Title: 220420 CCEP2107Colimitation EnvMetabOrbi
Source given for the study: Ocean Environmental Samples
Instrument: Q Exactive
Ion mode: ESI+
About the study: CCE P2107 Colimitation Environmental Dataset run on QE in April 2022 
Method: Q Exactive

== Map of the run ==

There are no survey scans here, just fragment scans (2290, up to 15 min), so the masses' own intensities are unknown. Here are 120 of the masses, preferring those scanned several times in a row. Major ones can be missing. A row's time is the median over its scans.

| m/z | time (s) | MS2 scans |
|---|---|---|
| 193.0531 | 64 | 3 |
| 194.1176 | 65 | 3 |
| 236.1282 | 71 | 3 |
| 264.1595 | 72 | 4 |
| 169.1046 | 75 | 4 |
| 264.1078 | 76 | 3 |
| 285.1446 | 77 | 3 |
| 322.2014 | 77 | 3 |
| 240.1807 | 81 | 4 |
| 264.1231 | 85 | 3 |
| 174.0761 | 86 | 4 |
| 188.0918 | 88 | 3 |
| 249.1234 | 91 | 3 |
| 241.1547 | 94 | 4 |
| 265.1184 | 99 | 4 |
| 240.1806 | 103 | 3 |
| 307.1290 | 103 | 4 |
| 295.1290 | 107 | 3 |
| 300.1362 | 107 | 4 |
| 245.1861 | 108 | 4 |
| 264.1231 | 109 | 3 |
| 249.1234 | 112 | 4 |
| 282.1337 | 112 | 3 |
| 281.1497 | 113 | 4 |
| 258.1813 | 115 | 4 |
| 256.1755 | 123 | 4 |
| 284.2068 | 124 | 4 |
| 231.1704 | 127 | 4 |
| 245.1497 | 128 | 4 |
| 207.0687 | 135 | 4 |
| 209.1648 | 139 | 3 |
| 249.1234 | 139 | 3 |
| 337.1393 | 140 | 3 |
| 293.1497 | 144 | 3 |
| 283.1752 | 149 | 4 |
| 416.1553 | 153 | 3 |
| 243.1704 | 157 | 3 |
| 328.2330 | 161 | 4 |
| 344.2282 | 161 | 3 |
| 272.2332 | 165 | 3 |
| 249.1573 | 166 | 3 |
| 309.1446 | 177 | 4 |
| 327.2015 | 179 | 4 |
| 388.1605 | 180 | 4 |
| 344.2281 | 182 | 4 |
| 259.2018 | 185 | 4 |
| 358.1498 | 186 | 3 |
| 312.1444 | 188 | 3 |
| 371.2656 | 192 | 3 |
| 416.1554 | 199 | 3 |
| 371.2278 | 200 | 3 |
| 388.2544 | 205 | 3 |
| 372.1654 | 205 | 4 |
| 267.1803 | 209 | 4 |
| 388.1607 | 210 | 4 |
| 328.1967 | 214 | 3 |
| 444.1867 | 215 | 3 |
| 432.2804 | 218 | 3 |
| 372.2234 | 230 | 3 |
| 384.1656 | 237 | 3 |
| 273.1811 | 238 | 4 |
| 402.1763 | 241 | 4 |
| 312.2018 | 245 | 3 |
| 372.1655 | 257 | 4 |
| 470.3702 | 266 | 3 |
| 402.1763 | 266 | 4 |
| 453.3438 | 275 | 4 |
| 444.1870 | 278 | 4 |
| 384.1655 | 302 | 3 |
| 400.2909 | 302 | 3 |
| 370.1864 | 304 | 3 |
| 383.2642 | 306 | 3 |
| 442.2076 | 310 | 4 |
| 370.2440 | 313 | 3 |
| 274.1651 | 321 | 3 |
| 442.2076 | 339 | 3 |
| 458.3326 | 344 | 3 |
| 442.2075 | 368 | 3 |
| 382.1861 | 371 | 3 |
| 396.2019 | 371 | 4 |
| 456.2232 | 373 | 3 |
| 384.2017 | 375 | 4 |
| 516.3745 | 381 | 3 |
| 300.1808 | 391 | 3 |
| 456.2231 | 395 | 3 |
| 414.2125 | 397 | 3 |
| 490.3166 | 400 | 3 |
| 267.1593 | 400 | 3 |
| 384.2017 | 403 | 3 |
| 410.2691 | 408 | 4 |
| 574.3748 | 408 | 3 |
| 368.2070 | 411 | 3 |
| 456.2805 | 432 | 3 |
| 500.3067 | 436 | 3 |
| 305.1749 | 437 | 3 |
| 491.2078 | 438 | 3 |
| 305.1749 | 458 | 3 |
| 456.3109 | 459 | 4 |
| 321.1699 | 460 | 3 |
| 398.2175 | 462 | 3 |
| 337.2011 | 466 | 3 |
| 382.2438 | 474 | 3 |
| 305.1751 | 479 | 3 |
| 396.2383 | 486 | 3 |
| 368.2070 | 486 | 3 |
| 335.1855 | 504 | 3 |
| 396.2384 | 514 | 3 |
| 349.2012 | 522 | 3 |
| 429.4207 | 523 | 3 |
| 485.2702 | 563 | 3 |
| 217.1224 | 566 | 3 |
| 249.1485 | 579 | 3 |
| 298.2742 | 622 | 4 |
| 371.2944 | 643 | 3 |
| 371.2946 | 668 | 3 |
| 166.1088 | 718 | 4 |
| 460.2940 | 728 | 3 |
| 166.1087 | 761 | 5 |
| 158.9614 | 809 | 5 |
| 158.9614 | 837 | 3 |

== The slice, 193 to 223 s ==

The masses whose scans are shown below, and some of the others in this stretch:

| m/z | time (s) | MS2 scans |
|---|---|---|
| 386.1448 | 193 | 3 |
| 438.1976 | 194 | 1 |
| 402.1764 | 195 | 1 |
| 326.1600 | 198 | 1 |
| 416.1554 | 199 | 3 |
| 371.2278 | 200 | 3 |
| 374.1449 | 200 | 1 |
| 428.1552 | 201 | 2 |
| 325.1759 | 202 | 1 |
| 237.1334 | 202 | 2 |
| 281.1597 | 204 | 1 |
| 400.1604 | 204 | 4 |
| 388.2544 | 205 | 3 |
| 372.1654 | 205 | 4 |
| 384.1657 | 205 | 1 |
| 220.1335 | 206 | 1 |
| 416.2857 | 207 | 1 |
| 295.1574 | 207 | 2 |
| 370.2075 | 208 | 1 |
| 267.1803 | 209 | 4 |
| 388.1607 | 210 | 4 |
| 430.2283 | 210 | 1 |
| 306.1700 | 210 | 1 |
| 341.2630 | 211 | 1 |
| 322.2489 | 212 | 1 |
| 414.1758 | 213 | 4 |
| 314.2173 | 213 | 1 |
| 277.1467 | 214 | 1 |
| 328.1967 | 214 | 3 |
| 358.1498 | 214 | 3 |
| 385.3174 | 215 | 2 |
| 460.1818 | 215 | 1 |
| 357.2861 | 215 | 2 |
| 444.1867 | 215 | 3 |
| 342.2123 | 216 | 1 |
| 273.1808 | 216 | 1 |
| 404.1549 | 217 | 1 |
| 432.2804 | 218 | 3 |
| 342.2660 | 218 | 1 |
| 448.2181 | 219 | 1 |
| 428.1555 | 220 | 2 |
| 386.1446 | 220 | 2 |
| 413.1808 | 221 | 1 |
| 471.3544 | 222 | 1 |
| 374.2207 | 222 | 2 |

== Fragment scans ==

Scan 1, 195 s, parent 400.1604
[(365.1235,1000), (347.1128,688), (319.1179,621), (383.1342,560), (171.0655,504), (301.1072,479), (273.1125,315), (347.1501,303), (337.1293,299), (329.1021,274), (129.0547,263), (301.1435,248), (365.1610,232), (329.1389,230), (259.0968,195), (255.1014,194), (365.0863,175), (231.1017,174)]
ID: Ion C18H26NO9+, likely [M+NH4]+ of C18H22O9; structure open.
Fragment ions:
  383.1342 = C18H23O9+ (NH3 lost)
  365.1235 = C18H21O8+ (H2O + NH3 lost)
  347.1128 = C18H19O7+ (2 H2O + NH3 lost)
  337.1293 = C17H21O7+ (CH5NO2 lost)
  329.1021 = C18H17O6+
  319.1179 = C17H19O6+
  301.1072 = C17H17O5+
  273.1125 = C16H17O4+
  259.0968 = C15H15O4+
  255.1014 = C16H15O3+
  231.1017 = C14H15O3+ (C4H11NO6 lost)
  171.0655 = C8H11O4+
  129.0547 = C6H9O3+

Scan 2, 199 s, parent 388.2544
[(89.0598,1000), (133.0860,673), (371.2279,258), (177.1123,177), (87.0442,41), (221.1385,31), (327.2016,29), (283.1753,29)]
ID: Octaethylene glycol, OCCOCCOCCOCCOCCOCCOCCOCCO; C16H34O9, [M+NH4]+. No standard was run. Likely class: Organooxygen compounds.
Fragment ions:
  371.2279 = C16H35O9+ (NH3 lost)
  177.1123 = C8H17O4+ (piece *CCOCCOCCOCCO)
  133.0860 = C6H13O3+ (piece *CCOCCOCCO)
  89.0598 = C4H9O2+ (piece *CCOCCO)
  87.0442 = C4H7O2+
Candidates for C16H34O9 [M+NH4]+, with the chance of each:
  Octaethylene glycol, OCCOCCOCCOCCOCCOCCOCCOCCO 91%
  other 9%

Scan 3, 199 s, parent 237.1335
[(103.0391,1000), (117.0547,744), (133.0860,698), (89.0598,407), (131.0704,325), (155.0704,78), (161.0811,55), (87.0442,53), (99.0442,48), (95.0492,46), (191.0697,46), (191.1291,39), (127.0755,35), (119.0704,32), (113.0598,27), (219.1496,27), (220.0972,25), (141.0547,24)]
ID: Ion C10H21O6+, likely [M+H]+ of C10H20O6; structure open.
Fragment ions:
  161.0811 = C7H13O4+ (C3H8O2 lost)
  155.0704 = C8H11O3+
  133.0860 = C6H13O3+ (C4H8O3 lost)
  131.0704 = C6H11O3+ (C4H10O3 lost)
  117.0547 = C5H9O3+ (C5H12O3 lost)
  103.0391 = C4H7O3+ (C6H14O3 lost)
  99.0442 = C5H7O2+
  95.0492 = C6H7O+
  89.0598 = C4H9O2+ (C6H12O4 lost)
  87.0442 = C4H7O2+ (C6H14O4 lost)

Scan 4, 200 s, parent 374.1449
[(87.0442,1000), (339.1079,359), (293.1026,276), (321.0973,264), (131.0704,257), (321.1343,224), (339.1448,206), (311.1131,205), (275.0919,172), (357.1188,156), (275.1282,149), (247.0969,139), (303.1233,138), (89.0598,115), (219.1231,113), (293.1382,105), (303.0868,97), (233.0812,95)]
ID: Ion C16H24NO9+, likely [M+NH4]+ of C16H20O9; structure open.
Fragment ions:
  357.1188 = C16H21O9+ (NH3 lost)
  339.1079 = C16H19O8+ (H2O + NH3 lost)
  321.0973 = C16H17O7+ (2 H2O + NH3 lost)
  311.1131 = C15H19O7+ (CH5NO2 lost)
  303.0868 = C16H15O6+
  293.1026 = C15H17O6+
  275.0919 = C15H15O5+
  247.0969 = C14H15O4+
  233.0812 = C13H13O4+
  219.1231 = C10H19O5+ (C6H5NO4 lost)
  131.0704 = C6H11O3+
  89.0598 = C4H9O2+
  87.0442 = C4H7O2+

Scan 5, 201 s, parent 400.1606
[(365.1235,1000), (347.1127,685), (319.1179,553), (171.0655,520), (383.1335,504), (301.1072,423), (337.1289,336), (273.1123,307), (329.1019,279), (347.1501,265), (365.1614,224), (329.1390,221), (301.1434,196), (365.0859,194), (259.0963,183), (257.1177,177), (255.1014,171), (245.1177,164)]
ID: Composition C18H26NO9+; not identified further.
Fragment ions:
  383.1335 = C18H23O9+ (NH3 lost)
  365.1235 = C18H21O8+ (H2O + NH3 lost)
  347.1127 = C18H19O7+ (2 H2O + NH3 lost)
  337.1289 = C17H21O7+ (CH5NO2 lost)
  329.1019 = C18H17O6+
  319.1179 = C17H19O6+
  301.1072 = C17H17O5+
  273.1123 = C16H17O4+
  259.0963 = C15H15O4+
  257.1177 = C16H17O3+
  255.1014 = C16H15O3+
  245.1177 = C15H17O3+ (C3H9NO6 lost)
  171.0655 = C8H11O4+

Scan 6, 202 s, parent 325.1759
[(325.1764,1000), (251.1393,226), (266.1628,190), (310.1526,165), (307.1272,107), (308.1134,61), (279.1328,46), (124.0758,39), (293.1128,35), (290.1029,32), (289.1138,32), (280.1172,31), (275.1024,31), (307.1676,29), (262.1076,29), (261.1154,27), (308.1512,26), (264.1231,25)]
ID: Tentative composition C16H25N2O5+.
Fragment ions:
  325.1764 = C16H25N2O5+ (precursor)
  310.1526 = C15H22N2O5+•
  280.1172 = C14H18NO5+ (C2H7N lost)
  266.1628 = C14H22N2O3+•
  264.1231 = C14H18NO4+ (C2H7NO lost)
  262.1076 = C14H16NO4+
  251.1393 = C13H19N2O3+ (C3H6O2 lost)
  124.0758 = C7H10NO+

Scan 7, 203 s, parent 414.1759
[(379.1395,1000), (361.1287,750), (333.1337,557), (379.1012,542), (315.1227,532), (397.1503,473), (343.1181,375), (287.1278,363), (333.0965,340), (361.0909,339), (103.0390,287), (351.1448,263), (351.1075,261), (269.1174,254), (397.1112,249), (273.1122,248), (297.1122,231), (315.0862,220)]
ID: Ion C19H28NO9+, likely [M+NH4]+ of C19H24O9; structure open.
Fragment ions:
  397.1503 = C19H25O9+ (NH3 lost)
  379.1395 = C19H23O8+ (H2O + NH3 lost)
  361.1287 = C19H21O7+ (2 H2O + NH3 lost)
  351.1448 = C18H23O7+ (CH5NO2 lost)
  351.1075 = C17H19O8+
  343.1181 = C19H19O6+
  333.1337 = C18H21O6+
  333.0965 = C17H17O7+
  315.1227 = C18H19O5+
  315.0862 = C17H15O6+
  297.1122 = C18H17O4+
  287.1278 = C17H19O4+
  273.1122 = C16H17O4+
  269.1174 = C17H17O3+
  103.0390 = C4H7O3+

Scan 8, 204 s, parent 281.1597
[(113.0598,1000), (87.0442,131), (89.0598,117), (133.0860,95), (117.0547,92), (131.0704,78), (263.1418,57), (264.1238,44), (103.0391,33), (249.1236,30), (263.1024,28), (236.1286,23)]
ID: Ion C12H25O7+, likely [M+H]+ of C12H24O7; structure open.
Fragment ions:
  133.0860 = C6H13O3+ (C6H12O4 lost)
  131.0704 = C6H11O3+ (C6H14O4 lost)
  117.0547 = C5H9O3+ (C7H16O4 lost)
  113.0598 = C6H9O2+
  89.0598 = C4H9O2+ (C8H16O5 lost)
  87.0442 = C4H7O2+ (C8H18O5 lost)

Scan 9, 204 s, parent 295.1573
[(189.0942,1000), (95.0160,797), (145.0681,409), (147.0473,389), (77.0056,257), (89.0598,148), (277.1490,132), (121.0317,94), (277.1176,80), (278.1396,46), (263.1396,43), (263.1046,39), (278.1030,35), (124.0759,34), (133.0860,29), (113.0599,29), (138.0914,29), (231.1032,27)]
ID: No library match. Candidate ion formulas, none certain: C13H27O5S+, score 0.89. Top candidate: [M+H]+ of C13H26O5S. If C13H27O5S+: assigned ions: 189.0942 C9H17O2S+, 147.0473 C6H11O2S+, 145.0681 C7H13OS+, 121.0317 C4H9O2S+, 95.0160 C2H7O2S+, 89.0598 C4H9O2+, 77.0056 C2H5OS+.

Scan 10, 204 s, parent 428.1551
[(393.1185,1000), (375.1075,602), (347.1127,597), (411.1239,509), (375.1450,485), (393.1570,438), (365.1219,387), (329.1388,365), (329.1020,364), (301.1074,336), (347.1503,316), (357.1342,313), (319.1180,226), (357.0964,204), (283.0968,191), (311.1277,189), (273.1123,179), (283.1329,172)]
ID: Ion C19H26NO10+, likely [M+NH4]+ of C19H22O10; structure open.
Fragment ions:
  393.1185 = C19H21O9+ (H2O + NH3 lost)
  375.1075 = C19H19O8+ (2 H2O + NH3 lost)
  357.0964 = C19H17O7+
  347.1127 = C18H19O7+
  329.1020 = C18H17O6+
  319.1180 = C17H19O6+ (C2H7NO4 lost)
  301.1074 = C17H17O5+
  283.1329 = C18H19O3+
  283.0968 = C17H15O4+
  273.1123 = C16H17O4+ (C3H9NO6 lost)

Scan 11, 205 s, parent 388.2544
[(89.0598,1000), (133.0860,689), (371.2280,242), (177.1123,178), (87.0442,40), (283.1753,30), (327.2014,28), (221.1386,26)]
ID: Octaethylene glycol, OCCOCCOCCOCCOCCOCCOCCOCCO; C16H34O9, [M+NH4]+. No standard was run. Likely class: Organooxygen compounds.
Fragment ions:
  371.2280 = C16H35O9+ (NH3 lost)
  177.1123 = C8H17O4+ (piece *CCOCCOCCOCCO)
  133.0860 = C6H13O3+ (piece *CCOCCOCCO)
  89.0598 = C4H9O2+ (piece *CCOCCO)
  87.0442 = C4H7O2+
Candidates for C16H34O9 [M+NH4]+, with the chance of each:
  Octaethylene glycol, OCCOCCOCCOCCOCCOCCOCCOCCO 91%
  other 9%

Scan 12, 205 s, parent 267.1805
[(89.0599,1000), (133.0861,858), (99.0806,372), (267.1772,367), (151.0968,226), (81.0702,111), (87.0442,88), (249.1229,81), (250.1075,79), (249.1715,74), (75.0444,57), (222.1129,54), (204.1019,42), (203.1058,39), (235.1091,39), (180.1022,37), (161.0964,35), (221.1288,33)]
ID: Ion C12H27O6+, likely [M+H]+ of C12H26O6; structure open.
Fragment ions:
  151.0968 = C6H15O4+ (C6H12O2 lost)
  133.0861 = C6H13O3+ (C6H14O3 lost)
  99.0806 = C6H11O+
  89.0599 = C4H9O2+ (C8H18O4 lost)
  87.0442 = C4H7O2+
  81.0702 = C6H9+
  75.0444 = C3H7O2+ (C9H20O4 lost)

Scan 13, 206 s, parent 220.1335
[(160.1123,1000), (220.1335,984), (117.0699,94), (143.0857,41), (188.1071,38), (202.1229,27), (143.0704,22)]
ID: Composition C13H18NO2+; not identified further.
Fragment ions:
  220.1335 = C13H18NO2+ (precursor)
  160.1123 = C11H14N+ (C2H4O2 lost)
  143.0857 = C11H11+ (C2H7NO2 lost)
  117.0699 = C9H9+ (C4H9NO2 lost)
Candidates for C13H17NO2 [M+H]+, with the chance of each:
  methyl (2S,5R)-5-benzylpyrrolidine-2-carboxylate, COC(=O)C1CCC(Cc2ccccc2)N1 30%
  methyl 6-phenylpiperidine-2-carboxylate, COC(=O)C1CCCC(c2ccccc2)N1 3%
  other 67%

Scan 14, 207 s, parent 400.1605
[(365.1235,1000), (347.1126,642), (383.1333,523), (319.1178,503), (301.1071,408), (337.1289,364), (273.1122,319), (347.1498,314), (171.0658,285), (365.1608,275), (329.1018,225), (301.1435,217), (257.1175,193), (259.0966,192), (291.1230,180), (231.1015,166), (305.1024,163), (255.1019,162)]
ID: Composition C18H26NO9+; not identified further.
Fragment ions:
  383.1333 = C18H23O9+ (NH3 lost)
  365.1235 = C18H21O8+ (H2O + NH3 lost)
  347.1126 = C18H19O7+ (2 H2O + NH3 lost)
  337.1289 = C17H21O7+ (CH5NO2 lost)
  329.1018 = C18H17O6+
  319.1178 = C17H19O6+
  305.1024 = C16H17O6+
  301.1071 = C17H17O5+
  291.1230 = C16H19O5+ (C2H7NO4 lost)
  273.1122 = C16H17O4+
  259.0966 = C15H15O4+
  257.1175 = C16H17O3+
  255.1019 = C16H15O3+
  231.1015 = C14H15O3+ (C4H11NO6 lost)
  171.0658 = C8H11O4+

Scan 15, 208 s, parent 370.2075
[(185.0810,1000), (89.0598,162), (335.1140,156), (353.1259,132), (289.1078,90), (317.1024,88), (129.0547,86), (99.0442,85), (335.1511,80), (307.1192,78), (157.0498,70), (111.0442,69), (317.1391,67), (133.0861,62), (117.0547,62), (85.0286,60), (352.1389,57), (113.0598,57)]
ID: Tentative composition C15H32NO9+. The call may need more than this one scan.
Fragment ions:
  185.0810 = C9H13O4+
  157.0498 = C7H9O4+
  133.0861 = C6H13O3+
  129.0547 = C6H9O3+
  117.0547 = C5H9O3+
  113.0598 = C6H9O2+
  111.0442 = C6H7O2+
  99.0442 = C5H7O2+
  89.0598 = C4H9O2+
  85.0286 = C4H5O2+

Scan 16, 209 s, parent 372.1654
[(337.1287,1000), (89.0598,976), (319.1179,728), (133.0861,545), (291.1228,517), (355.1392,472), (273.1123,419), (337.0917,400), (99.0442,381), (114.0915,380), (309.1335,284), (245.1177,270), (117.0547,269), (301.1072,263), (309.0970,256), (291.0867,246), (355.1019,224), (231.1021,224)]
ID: Composition C17H26NO8+; not identified further.
Fragment ions:
  355.1392 = C17H23O8+ (NH3 lost)
  337.1287 = C17H21O7+ (H2O + NH3 lost)
  319.1179 = C17H19O6+ (2 H2O + NH3 lost)
  309.1335 = C16H21O6+ (CH5NO2 lost)
  309.0970 = C15H17O7+
  301.1072 = C17H17O5+
  291.1228 = C16H19O5+
  291.0867 = C15H15O6+
  273.1123 = C16H17O4+
  245.1177 = C15H17O3+
  231.1021 = C14H15O3+
  133.0861 = C6H13O3+
  117.0547 = C5H9O3+
  99.0442 = C5H7O2+
  89.0598 = C4H9O2+

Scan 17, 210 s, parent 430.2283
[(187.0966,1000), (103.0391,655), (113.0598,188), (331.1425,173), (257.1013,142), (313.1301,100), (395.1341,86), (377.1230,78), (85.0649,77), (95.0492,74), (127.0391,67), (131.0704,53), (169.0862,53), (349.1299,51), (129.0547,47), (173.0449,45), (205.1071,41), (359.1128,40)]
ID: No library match. Candidate ion formulas, none certain: C17H36NO11+, score 0.48. By mass alone: 169.0862 C9H13O3+, 131.0704 C6H11O3+, 127.0391 C6H7O3+, 113.0598 C6H9O2+, 103.0391 C4H7O3+, 95.0492 C6H7O+, 85.0649 C5H9O+.

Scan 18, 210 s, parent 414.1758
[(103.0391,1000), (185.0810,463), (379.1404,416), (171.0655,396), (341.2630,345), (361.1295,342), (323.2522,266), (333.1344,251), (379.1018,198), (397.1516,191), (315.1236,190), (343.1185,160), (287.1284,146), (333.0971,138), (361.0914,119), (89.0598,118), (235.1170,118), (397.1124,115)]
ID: Ion C19H28NO9+, likely [M+NH4]+ of C19H24O9; structure open.
Fragment ions:
  361.1295 = C19H21O7+ (2 H2O + NH3 lost)
  343.1185 = C19H19O6+
  333.1344 = C18H21O6+
  333.0971 = C17H17O7+
  315.1236 = C18H19O5+
  287.1284 = C17H19O4+
  235.1170 = C10H19O6+ (C9H9NO3 lost)
  185.0810 = C9H13O4+
  171.0655 = C8H11O4+
  103.0391 = C4H7O3+
  89.0598 = C4H9O2+

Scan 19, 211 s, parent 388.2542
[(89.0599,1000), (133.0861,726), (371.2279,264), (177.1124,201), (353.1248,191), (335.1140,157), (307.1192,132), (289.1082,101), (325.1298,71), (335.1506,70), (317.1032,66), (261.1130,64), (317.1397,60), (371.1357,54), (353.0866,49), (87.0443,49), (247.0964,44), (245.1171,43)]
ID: [M+NH4]+ of C16H34O9; best candidate, uncertain: Octaethylene glycol, OCCOCCOCCOCCOCCOCCOCCOCCO. Likely class: Organooxygen compounds.
Fragment ions:
  371.2279 = C16H35O9+ (NH3 lost)
  177.1124 = C8H17O4+
  133.0861 = C6H13O3+
  89.0599 = C4H9O2+
  87.0443 = C4H7O2+
Candidates for C16H34O9 [M+NH4]+, with the chance of each:
  Octaethylene glycol, OCCOCCOCCOCCOCCOCCOCCOCCO 61%
  other 39%

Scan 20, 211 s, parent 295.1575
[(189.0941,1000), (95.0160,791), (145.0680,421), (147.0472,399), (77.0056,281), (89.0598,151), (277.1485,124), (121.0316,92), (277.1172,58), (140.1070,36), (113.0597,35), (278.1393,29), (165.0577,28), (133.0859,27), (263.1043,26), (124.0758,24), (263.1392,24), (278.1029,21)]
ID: Formula only (level 4): C13H26O5S, [M+H]+.
Fragment ions:
  189.0941 = C9H17O2S+ (C4H10O3 lost)
  147.0472 = C6H11O2S+ (C7H16O3 lost)
  145.0680 = C7H13OS+ (C6H14O4 lost)
  121.0316 = C4H9O2S+ (C9H18O3 lost)
  95.0160 = C2H7O2S+
  89.0598 = C4H9O2+
  77.0056 = C2H5OS+

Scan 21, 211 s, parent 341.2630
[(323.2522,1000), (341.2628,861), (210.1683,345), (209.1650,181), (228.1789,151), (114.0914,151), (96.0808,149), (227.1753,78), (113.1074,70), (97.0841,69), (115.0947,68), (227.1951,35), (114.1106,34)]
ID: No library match. Formula: undetermined. Losses from the precursor: H2O to 323.2522. By mass alone: 114.0914 C6H12NO+, 113.1074 C6H13N2+, 96.0808 C6H10N+.

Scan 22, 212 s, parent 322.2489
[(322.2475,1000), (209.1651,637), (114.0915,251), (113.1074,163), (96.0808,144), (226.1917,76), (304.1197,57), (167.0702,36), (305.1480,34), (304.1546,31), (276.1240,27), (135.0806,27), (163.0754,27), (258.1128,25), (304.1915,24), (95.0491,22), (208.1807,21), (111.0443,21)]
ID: Tentative composition C18H32N3O2+.
Fragment ions:
  322.2475 = C18H32N3O2+ (precursor)
  226.1917 = C12H24N3O+ (C6H8O lost)
  209.1651 = C12H21N2O+ (C6H11NO lost)
  163.0754 = C10H11O2+ (C8H21N3 lost)
  135.0806 = C9H11O+ (C9H21N3O lost)
  114.0915 = C6H12NO+
  113.1074 = C6H13N2+
  96.0808 = C6H10N+

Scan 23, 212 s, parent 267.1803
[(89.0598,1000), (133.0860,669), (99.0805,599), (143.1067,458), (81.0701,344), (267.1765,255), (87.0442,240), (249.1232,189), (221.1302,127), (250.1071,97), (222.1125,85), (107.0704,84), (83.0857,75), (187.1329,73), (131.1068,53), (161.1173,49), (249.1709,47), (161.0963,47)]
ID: Ion C12H27O6+, likely [M+H]+ of C12H26O6; structure open. Likely class: Organooxygen compounds.
Fragment ions:
  187.1329 = C10H19O3+
  161.1173 = C8H17O3+ (C4H10O3 lost)
  143.1067 = C8H15O2+
  133.0860 = C6H13O3+ (C6H14O3 lost)
  131.1068 = C7H15O2+ (C5H12O4 lost)
  107.0704 = C4H11O3+ (C8H16O3 lost)
  99.0805 = C6H11O+
  89.0598 = C4H9O2+ (C8H18O4 lost)
  87.0442 = C4H7O2+
  83.0857 = C6H11+
  81.0701 = C6H9+

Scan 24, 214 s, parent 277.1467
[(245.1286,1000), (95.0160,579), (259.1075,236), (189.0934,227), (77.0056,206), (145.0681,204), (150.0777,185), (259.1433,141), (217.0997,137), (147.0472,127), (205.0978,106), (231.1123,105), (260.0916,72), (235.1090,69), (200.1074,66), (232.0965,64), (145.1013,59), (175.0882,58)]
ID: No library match. Formula: undetermined. By mass alone: 145.1013 C11H13+.

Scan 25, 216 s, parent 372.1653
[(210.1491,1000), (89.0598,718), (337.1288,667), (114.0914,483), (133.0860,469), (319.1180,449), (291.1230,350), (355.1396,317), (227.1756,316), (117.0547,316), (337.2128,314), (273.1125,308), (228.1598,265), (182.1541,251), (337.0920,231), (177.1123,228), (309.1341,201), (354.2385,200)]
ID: Composition C17H26NO8+; not identified further.
Fragment ions:
  355.1396 = C17H23O8+ (NH3 lost)
  337.1288 = C17H21O7+ (H2O + NH3 lost)
  319.1180 = C17H19O6+ (2 H2O + NH3 lost)
  309.1341 = C16H21O6+ (CH5NO2 lost)
  291.1230 = C16H19O5+
  273.1125 = C16H17O4+
  228.1598 = C12H22NO3+ (C5H4O5 lost)
  210.1491 = C12H20NO2+ (C5H6O6 lost)
  182.1541 = C11H20NO+ (C6H6O7 lost)
  177.1123 = C8H17O4+ (C9H9NO4 lost)
  133.0860 = C6H13O3+
  117.0547 = C5H9O3+
  89.0598 = C4H9O2+

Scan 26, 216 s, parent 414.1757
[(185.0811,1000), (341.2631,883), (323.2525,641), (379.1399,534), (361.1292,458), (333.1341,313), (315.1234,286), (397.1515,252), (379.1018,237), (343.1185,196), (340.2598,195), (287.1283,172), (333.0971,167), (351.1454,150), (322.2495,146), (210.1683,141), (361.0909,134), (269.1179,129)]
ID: Ion C19H28NO9+, likely [M+NH4]+ of C19H24O9; structure open.
Fragment ions:
  379.1399 = C19H23O8+ (H2O + NH3 lost)
  361.1292 = C19H21O7+ (2 H2O + NH3 lost)
  343.1185 = C19H19O6+
  333.1341 = C18H21O6+
  333.0971 = C17H17O7+
  315.1234 = C18H19O5+
  287.1283 = C17H19O4+
  269.1179 = C17H17O3+
  185.0811 = C9H13O4+

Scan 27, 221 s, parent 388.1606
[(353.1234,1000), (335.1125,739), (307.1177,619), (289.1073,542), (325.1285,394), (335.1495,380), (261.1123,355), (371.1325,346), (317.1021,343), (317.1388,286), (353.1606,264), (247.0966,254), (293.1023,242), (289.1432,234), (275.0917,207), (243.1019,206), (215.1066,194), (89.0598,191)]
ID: Ion C17H26NO9+, likely [M+NH4]+ of C17H22O9; structure open. Likely class: Prenol lipids.
Fragment ions:
  353.1234 = C17H21O8+ (H2O + NH3 lost)
  335.1125 = C17H19O7+ (2 H2O + NH3 lost)
  325.1285 = C16H21O7+ (CH5NO2 lost)
  317.1021 = C17H17O6+
  307.1177 = C16H19O6+
  293.1023 = C15H17O6+
  289.1073 = C16H17O5+
  275.0917 = C15H15O5+
  261.1123 = C15H17O4+
  247.0966 = C14H15O4+
  243.1019 = C15H15O3+
  215.1066 = C14H15O2+
  89.0598 = C4H9O2+

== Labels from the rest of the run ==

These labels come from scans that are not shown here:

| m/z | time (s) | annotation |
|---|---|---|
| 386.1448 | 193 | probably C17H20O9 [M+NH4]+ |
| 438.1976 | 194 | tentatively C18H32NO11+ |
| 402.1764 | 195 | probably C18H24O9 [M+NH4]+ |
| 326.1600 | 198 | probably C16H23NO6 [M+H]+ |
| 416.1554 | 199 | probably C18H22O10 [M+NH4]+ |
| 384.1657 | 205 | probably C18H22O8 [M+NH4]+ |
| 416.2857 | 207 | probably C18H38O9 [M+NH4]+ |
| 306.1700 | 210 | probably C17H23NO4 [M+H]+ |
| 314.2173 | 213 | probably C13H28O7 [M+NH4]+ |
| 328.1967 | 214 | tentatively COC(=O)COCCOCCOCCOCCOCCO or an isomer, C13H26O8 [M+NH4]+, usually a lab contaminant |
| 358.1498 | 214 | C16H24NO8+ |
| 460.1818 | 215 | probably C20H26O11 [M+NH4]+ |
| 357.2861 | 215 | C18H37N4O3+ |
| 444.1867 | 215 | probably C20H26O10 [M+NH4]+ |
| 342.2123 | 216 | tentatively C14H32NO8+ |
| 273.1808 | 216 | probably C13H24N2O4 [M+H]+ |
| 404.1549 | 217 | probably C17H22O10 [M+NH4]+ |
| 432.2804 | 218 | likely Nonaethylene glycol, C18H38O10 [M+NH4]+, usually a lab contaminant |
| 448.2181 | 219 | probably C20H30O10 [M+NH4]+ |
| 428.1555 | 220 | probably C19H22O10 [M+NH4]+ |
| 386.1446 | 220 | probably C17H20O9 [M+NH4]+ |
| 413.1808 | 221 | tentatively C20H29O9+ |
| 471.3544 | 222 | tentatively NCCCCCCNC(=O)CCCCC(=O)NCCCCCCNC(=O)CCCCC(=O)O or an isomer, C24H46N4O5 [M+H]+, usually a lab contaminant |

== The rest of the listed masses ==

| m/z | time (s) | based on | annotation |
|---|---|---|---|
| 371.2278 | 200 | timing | probably [M+H]+ of the molecule that gives 388.2544 (Octaethylene glycol), usually a lab contaminant |
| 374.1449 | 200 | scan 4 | probably C16H20O9 [M+NH4]+ |
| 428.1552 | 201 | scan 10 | probably C19H22O10 [M+NH4]+ |
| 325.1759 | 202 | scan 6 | tentatively C16H25N2O5+ |
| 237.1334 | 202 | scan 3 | probably C10H20O6 [M+H]+ |
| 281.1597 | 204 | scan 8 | probably C12H24O7 [M+H]+ |
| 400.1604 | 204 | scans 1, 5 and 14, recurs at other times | probably C18H22O9 [M+NH4]+ (perhaps background, or a peak's tail) |
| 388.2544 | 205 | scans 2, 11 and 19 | Octaethylene glycol, C16H34O9 [M+NH4]+, usually a lab contaminant |
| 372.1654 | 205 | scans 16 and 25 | C17H26NO8+ |
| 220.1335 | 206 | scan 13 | C13H18NO2+ |
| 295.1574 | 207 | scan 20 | probably C13H26O5S [M+H]+ |
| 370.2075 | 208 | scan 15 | tentatively C15H32NO9+ |
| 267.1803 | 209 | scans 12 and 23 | probably C12H26O6 [M+H]+ |
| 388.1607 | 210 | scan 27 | probably C17H22O9 [M+NH4]+ |
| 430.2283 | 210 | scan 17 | unassigned |
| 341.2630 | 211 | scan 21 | unassigned |
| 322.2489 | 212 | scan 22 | tentatively C18H32N3O2+ |
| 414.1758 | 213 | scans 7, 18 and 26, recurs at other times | probably C19H24O9 [M+NH4]+ (perhaps background, or a peak's tail) |
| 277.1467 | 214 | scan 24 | unassigned |
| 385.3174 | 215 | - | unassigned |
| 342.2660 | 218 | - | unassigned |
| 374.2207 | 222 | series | likely a PEG-type polymer or detergent, in a series 44.026 Da apart in neutral mass |

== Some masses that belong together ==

- At 205 s, 2 masses probably come from one molecule, Octaethylene glycol (C16H34O9), usually a lab contaminant: 388.2544 [M+NH4]+ and 371.2278 [M+H]+.